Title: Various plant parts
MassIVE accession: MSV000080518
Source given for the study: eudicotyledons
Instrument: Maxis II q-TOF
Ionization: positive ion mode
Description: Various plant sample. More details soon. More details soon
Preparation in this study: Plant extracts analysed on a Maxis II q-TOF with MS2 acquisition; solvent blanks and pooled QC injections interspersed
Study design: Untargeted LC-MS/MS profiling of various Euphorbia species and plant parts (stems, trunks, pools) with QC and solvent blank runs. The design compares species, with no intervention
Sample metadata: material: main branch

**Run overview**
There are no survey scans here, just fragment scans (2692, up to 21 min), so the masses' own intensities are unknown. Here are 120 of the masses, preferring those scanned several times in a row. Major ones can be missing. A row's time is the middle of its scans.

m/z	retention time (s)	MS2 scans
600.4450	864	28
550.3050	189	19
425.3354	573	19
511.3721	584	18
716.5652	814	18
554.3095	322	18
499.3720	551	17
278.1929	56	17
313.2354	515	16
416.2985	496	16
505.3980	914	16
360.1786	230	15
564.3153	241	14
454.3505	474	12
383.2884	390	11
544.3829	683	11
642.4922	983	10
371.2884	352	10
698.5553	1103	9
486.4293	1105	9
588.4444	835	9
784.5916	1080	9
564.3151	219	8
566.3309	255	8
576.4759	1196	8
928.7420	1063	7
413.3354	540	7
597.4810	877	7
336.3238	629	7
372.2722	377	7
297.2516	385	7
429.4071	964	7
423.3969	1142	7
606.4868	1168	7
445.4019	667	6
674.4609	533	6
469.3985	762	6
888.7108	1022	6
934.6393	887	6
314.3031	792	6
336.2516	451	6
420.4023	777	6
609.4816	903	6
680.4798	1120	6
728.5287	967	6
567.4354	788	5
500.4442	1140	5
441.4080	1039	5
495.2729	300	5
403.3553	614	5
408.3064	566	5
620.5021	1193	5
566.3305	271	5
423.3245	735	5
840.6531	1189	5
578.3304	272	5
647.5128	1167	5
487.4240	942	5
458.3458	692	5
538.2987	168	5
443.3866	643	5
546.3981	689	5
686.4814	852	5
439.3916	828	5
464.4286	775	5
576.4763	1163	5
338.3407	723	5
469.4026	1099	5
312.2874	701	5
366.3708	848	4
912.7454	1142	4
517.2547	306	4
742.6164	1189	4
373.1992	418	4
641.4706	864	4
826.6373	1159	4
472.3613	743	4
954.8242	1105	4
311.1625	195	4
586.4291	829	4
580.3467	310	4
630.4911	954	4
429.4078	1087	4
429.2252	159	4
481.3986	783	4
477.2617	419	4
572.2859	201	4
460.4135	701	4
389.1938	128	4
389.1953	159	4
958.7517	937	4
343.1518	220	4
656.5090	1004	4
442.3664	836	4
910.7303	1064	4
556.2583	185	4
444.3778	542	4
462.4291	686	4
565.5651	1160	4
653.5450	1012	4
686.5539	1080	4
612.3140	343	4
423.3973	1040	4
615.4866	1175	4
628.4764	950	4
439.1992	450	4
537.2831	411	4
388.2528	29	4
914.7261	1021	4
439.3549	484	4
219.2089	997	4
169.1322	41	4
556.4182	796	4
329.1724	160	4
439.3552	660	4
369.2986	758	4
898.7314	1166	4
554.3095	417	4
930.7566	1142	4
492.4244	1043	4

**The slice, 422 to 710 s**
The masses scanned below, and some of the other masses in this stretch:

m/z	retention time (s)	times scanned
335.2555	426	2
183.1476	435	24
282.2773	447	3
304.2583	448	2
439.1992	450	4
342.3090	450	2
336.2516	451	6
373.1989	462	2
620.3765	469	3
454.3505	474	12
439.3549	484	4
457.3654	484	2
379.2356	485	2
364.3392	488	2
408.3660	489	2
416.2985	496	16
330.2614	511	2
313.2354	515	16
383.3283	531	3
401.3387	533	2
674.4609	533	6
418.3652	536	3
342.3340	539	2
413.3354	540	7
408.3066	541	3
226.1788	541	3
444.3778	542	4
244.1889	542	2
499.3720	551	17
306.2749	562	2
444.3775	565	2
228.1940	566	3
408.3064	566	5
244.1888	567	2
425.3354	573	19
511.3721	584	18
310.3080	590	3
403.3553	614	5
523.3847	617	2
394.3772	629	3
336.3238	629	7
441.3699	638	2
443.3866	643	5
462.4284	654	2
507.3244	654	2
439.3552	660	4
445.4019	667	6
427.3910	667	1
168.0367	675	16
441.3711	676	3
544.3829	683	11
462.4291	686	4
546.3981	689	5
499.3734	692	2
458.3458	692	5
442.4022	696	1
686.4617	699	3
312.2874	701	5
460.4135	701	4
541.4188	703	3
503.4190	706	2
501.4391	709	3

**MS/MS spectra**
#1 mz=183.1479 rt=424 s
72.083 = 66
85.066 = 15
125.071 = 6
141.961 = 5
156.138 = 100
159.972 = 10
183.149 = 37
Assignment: Losses from the precursor: HCN to 156.138. Likely formula C10H18N2O ([M+H]+, ion C10H19N2O+). This scan alone may not settle the call. Confidence 0.92.
Candidates, with the chance of each:
  N-(1-cyano-2-methylpropyl)-3-methylbutanamide, CC(C)CC(=O)NC(C#N)C(C)C as [M+H]+: 7%
  Valrocemide, CCCC(CCC)C(=O)NCC(N)=O as [M+H-H2O]+: 4%
  N-(1-cyano-2-methylpropyl)-2,2-dimethylpropanamide, CC(C)C(C#N)NC(=O)C(C)(C)C as [M+H]+: 3%
  not listed: 86%

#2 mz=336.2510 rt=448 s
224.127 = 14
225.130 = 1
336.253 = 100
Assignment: Composition C20H34NO3+; not identified further. Confidence 0.99.

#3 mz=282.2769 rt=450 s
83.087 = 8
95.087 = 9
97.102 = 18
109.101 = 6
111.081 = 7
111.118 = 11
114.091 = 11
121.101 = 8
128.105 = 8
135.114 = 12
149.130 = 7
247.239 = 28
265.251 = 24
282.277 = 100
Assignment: Composition C18H36NO+; not identified further. Confidence 1.00.

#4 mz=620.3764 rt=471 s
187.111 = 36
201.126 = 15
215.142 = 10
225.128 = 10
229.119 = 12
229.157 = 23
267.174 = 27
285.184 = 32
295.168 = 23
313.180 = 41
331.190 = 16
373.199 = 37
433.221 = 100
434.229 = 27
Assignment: Formula candidates: C34H54NO9+, score 0.12.

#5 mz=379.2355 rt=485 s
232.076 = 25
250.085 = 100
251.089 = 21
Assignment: [M+NH4]+ of C24H27NO2: Octocrylene, CCCCC(CC)COC(=O)C(C#N)=C(c1ccccc1)c1ccccc1, or an isomer much like it. Confidence 0.98. Class: Benzene and substituted derivatives.
Candidates for C24H27NO2 [M+NH4]+, with the chance of each:
  Octocrylene, CCCCC(CC)COC(=O)C(C#N)=C(c1ccccc1)c1ccccc1: 38%
  octan-2-yl 2-cyano-3,3-diphenylprop-2-enoate, CCCCCCC(C)OC(=O)C(C#N)=C(c1ccccc1)c1ccccc1: 4%
  not listed: 58%

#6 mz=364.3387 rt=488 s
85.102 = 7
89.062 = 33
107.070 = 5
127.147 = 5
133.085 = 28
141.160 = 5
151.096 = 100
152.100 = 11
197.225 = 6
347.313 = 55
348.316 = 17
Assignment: Likely formula C20H42O4 ([M+NH4]+, ion C20H46NO4+). Confidence 0.96.
Candidates for C20H42O4 [M+NH4]+, with the chance of each:
  2-[2-(2-tetradecoxyethoxy)ethoxy]ethanol, CCCCCCCCCCCCCCOCCOCCOCCO: 47%
  not listed: 53%

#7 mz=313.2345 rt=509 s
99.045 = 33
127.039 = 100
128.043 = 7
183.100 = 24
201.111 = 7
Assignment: Likely formula C18H32O4 ([M+H]+, ion C18H33O4+). Confidence 0.93.

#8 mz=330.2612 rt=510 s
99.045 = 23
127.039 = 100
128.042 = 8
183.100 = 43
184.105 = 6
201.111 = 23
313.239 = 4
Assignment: Comes out with scan 7, and the two masses fit one molecule, C18H32O4, as [M+H]+ there and [M+NH4]+ here. So this ion is probably C18H36NO4+.

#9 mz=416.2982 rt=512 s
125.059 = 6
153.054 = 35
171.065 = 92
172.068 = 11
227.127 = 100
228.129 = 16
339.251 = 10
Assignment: Composition C22H42NO6+; not identified further. Confidence 0.94. Class: Carboxylic acids and derivatives.

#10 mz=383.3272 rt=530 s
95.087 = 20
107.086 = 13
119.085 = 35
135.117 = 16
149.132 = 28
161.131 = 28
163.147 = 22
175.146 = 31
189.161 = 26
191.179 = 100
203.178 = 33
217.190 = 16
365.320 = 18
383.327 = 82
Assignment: Composition C27H43O+; not identified further. Confidence 0.99.

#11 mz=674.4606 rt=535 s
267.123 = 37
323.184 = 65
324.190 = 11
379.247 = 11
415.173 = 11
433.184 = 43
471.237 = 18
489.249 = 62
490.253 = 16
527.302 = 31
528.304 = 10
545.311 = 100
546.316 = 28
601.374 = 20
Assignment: Likely formula C39H60O8 ([M+NH4]+, ion C39H64NO8+). Confidence 0.92. Class: Benzene and substituted derivatives.
Candidates for C39H60O8 [M+NH4]+, with the chance of each:
  CC(C)(C)c1cc(CCC(=O)OCC(CO)(CO)COC(=O)CCc2cc(C(C)(C)C)c(O)c(C(C)(C)C)c2)cc(C(C)(C)C)c1O: 54%
  not listed: 46%

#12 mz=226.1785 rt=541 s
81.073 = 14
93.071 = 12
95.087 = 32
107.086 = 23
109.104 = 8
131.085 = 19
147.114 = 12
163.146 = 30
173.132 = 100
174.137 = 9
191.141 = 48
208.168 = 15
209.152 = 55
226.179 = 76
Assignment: Composition C13H24NO2+; not identified further. Confidence 1.00.

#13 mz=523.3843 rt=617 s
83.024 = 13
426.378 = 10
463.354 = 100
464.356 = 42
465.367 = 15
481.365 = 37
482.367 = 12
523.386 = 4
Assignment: Low-mass fragments fit 83.024 C3H3N2O+. Formula candidates: C28H51N4O5+, score 0.26; C26H56N2O6P+, score 0.10.

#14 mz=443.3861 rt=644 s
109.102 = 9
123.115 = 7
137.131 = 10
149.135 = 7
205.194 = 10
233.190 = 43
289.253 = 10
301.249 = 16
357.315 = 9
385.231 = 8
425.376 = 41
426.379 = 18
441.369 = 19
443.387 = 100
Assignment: Composition C30H51O2+; not identified further. Confidence 0.93.

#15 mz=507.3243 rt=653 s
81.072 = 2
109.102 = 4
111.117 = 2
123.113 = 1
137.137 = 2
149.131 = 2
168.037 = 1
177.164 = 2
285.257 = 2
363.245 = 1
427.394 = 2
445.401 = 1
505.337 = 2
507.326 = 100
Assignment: Low-mass fragments fit 111.117 C8H15+, 109.102 C8H13+.

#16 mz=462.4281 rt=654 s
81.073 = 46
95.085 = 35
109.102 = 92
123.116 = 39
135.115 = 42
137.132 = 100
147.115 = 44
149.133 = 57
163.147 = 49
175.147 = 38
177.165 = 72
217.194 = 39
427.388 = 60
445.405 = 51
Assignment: Likely formula C30H52O2 ([M+NH4]+, ion C30H56NO2+). Confidence 0.92.

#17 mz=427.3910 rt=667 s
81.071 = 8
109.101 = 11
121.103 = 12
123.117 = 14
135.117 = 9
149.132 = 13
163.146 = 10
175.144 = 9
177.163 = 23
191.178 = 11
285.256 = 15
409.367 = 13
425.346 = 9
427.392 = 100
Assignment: Composition C30H51O+; not identified further. Confidence 0.98.
Candidates for C30H50O [M+H]+, with the chance of each:
  Friedelin, CC1C(=O)CCC2C1(C)CCC1C2(C)CCC2(C)C3CC(C)(C)CCC3(C)CCC12C: 10%
  not listed: 90%

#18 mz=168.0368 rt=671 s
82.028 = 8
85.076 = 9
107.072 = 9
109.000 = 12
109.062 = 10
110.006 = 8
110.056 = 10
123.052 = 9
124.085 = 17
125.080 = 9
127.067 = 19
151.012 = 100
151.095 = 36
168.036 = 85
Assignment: Not annotated.

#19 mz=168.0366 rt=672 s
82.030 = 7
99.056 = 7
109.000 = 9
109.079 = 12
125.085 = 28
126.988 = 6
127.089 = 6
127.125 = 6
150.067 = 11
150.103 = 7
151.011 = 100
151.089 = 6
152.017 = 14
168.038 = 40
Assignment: Losses from the precursor: NH3 to 151.011. Formula candidates: C4H7N3NaO3+, score 0.22.

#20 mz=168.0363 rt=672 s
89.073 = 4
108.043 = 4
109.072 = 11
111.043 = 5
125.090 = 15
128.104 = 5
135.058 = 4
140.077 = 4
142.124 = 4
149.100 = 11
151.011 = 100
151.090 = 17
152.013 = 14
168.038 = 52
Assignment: Losses from the precursor: NH3 to 151.011. Formula candidates: C4H7N3NaO3+, score 0.08.

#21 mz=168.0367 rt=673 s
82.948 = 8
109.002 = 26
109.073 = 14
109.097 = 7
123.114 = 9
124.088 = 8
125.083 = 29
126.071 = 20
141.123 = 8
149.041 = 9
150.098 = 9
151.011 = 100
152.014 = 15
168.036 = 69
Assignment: Losses from the precursor: NH3 to 151.011. Formula candidates: C4H7N3NaO3+, score 0.15.

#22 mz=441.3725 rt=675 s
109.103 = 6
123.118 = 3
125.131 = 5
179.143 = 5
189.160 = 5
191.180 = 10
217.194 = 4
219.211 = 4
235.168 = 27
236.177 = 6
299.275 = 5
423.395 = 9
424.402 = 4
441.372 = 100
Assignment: Likely formula C30H48O2 ([M+H]+, ion C30H49O2+). Confidence 0.81.
Candidates for C30H48O2 [M+H]+, with the chance of each:
  Roburic acid, C=C(C)C1CCC2(C)C(CC=C3C4C(C)C(C)CCC4(C)CCC32C)C1(C)CCC(=O)O: 20%
  CC1CCC2(C)CCC3(C)C(=CCC4C5(C)CCC(=O)OC(C)(C)C5CCC43C)C2C1C: 5%
  not listed: 75%

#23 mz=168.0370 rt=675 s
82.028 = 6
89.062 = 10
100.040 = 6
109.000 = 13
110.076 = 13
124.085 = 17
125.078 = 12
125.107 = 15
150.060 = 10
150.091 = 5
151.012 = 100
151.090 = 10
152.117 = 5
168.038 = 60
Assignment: Low-mass fragments fit 100.040 C4H6NO2+. Formula candidates: C4H7N3NaO3+, score 0.14.

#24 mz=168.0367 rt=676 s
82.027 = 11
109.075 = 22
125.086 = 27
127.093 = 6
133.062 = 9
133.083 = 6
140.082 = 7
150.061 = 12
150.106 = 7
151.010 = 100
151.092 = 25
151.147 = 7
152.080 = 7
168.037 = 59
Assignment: Losses from the precursor: NH3 to 151.010. Ion formula probably C4H7N3NaO3+. Confidence 0.63.
Candidates for C4H7N3O3 [M+Na]+, with the chance of each:
  N-(carbamoylcarbamoyl)acetamide, CC(=O)NC(=O)NC(N)=O: 50%
  not listed: 50%

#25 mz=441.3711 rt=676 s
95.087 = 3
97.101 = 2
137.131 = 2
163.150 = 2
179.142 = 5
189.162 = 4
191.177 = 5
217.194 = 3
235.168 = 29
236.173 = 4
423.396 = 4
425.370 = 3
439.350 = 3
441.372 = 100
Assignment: Ion formula probably C30H49O2+. Confidence 0.83.
Candidates for C30H48O2 [M+H]+, with the chance of each:
  Roburic acid, C=C(C)C1CCC2(C)C(CC=C3C4C(C)C(C)CCC4(C)CCC32C)C1(C)CCC(=O)O: 15%
  Sebiferic acid, C=C(C)C1CCC2(C)C1CCC1(C)C2CCC2C(C)(CCC(=O)O)C(C(=C)C)CCC21C: 8%
  C=C(C)C1CCC2(C)CCC3(C)C(CCC4C5(C)CC(O)C(=O)C(C)(C)C5CCC43C)C12: 5%
  not listed: 72%

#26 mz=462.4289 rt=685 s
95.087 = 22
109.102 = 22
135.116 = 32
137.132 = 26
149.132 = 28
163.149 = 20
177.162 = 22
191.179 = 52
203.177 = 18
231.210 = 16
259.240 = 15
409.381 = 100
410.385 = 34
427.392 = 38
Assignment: Likely formula C30H52O2 ([M+NH4]+, ion C30H56NO2+). Confidence 0.95.

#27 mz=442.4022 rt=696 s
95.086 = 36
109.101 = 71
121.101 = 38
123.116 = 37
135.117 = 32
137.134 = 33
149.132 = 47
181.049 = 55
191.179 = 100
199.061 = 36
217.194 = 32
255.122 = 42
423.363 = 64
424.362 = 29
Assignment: Ion formula probably C30H52NO+. Confidence 0.77.

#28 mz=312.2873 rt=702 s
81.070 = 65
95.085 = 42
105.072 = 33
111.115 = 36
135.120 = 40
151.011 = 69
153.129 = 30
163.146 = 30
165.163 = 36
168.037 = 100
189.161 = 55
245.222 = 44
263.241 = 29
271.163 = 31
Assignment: Ion formula probably C19H38NO2+. This scan alone may not settle the call. Much of the strong signal is not assigned to this ion.

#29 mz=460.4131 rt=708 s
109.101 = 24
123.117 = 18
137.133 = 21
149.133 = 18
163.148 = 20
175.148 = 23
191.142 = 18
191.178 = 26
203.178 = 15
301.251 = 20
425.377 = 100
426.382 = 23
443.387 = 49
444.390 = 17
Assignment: Likely formula C30H50O2 ([M+NH4]+, ion C30H54NO2+). Confidence 0.94.

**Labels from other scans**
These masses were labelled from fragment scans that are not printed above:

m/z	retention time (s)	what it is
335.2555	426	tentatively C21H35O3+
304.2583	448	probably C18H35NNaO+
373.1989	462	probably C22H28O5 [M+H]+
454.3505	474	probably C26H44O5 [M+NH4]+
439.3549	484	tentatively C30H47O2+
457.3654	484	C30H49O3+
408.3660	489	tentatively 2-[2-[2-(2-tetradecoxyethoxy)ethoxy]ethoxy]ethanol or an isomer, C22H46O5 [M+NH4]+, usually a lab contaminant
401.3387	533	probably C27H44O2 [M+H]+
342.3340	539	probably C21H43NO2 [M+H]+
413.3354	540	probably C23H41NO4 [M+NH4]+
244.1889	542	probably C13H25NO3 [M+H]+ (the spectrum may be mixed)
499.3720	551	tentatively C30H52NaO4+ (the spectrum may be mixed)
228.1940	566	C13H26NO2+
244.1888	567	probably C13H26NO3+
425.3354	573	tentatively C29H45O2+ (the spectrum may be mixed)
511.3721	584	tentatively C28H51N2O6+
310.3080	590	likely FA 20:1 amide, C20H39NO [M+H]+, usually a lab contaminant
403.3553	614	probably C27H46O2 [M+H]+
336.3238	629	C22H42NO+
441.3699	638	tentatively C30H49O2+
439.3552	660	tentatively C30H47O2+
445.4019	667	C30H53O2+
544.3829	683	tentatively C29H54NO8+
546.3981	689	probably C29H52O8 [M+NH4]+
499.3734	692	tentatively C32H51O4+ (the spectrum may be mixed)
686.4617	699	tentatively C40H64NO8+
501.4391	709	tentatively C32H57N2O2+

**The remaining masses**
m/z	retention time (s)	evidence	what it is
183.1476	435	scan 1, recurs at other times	probably C10H18N2O [M+H]+ (perhaps background, or a peak's tail)
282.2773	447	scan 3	C18H36NO+
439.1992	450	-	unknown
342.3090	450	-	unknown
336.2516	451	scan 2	C20H34NO3+
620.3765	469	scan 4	unknown
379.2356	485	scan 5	Octocrylene or an isomer, C24H27NO2 [M+NH4]+, usually a lab contaminant
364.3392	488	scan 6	probably C20H42O4 [M+NH4]+
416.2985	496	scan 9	C22H42NO6+
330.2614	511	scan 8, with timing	probably [M+NH4]+ of the molecule that gives 313.2354 (C18H32O4)
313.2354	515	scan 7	probably C18H32O4 [M+H]+
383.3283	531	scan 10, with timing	probably [M+H-H2O]+ of the molecule that gives 401.3387 (C27H44O2)
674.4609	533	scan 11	probably C39H60O8 [M+NH4]+
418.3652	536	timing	probably [M+NH4]+ of the molecule that gives 401.3387 (C27H44O2)
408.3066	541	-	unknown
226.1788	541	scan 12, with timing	probably [M+H-H2O]+ of the molecule that gives 244.1889 (C13H25NO3)
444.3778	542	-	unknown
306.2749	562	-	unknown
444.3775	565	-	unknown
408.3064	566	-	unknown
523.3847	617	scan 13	unknown
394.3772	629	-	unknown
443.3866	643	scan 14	C30H51O2+
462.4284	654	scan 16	probably C30H52O2 [M+NH4]+
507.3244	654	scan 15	unknown
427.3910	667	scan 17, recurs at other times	C30H51O+ (perhaps background, or a peak's tail)
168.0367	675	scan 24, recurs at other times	tentatively C4H7N3NaO3+ (perhaps background, or a peak's tail)
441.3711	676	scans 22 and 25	probably C30H48O2 [M+H]+
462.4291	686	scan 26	probably C30H52O2 [M+NH4]+
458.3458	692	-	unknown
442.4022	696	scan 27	tentatively C30H52NO+
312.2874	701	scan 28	tentatively C19H38NO2+ (the spectrum may be mixed)
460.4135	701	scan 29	probably C30H50O2 [M+NH4]+
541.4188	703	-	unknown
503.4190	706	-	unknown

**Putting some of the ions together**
- At 515 s, 2 masses probably come from one molecule, C18H32O4: 313.2354 [M+H]+ and 330.2614 [M+NH4]+.
- At 533 s, 3 masses probably come from one molecule, C27H44O2: 401.3387 [M+H]+, 418.3652 [M+NH4]+ and 383.3283 [M+H-H2O]+.
- At 542 s, 2 masses probably come from one molecule, C13H25NO3: 244.1889 [M+H]+ and 226.1788 [M+H-H2O]+.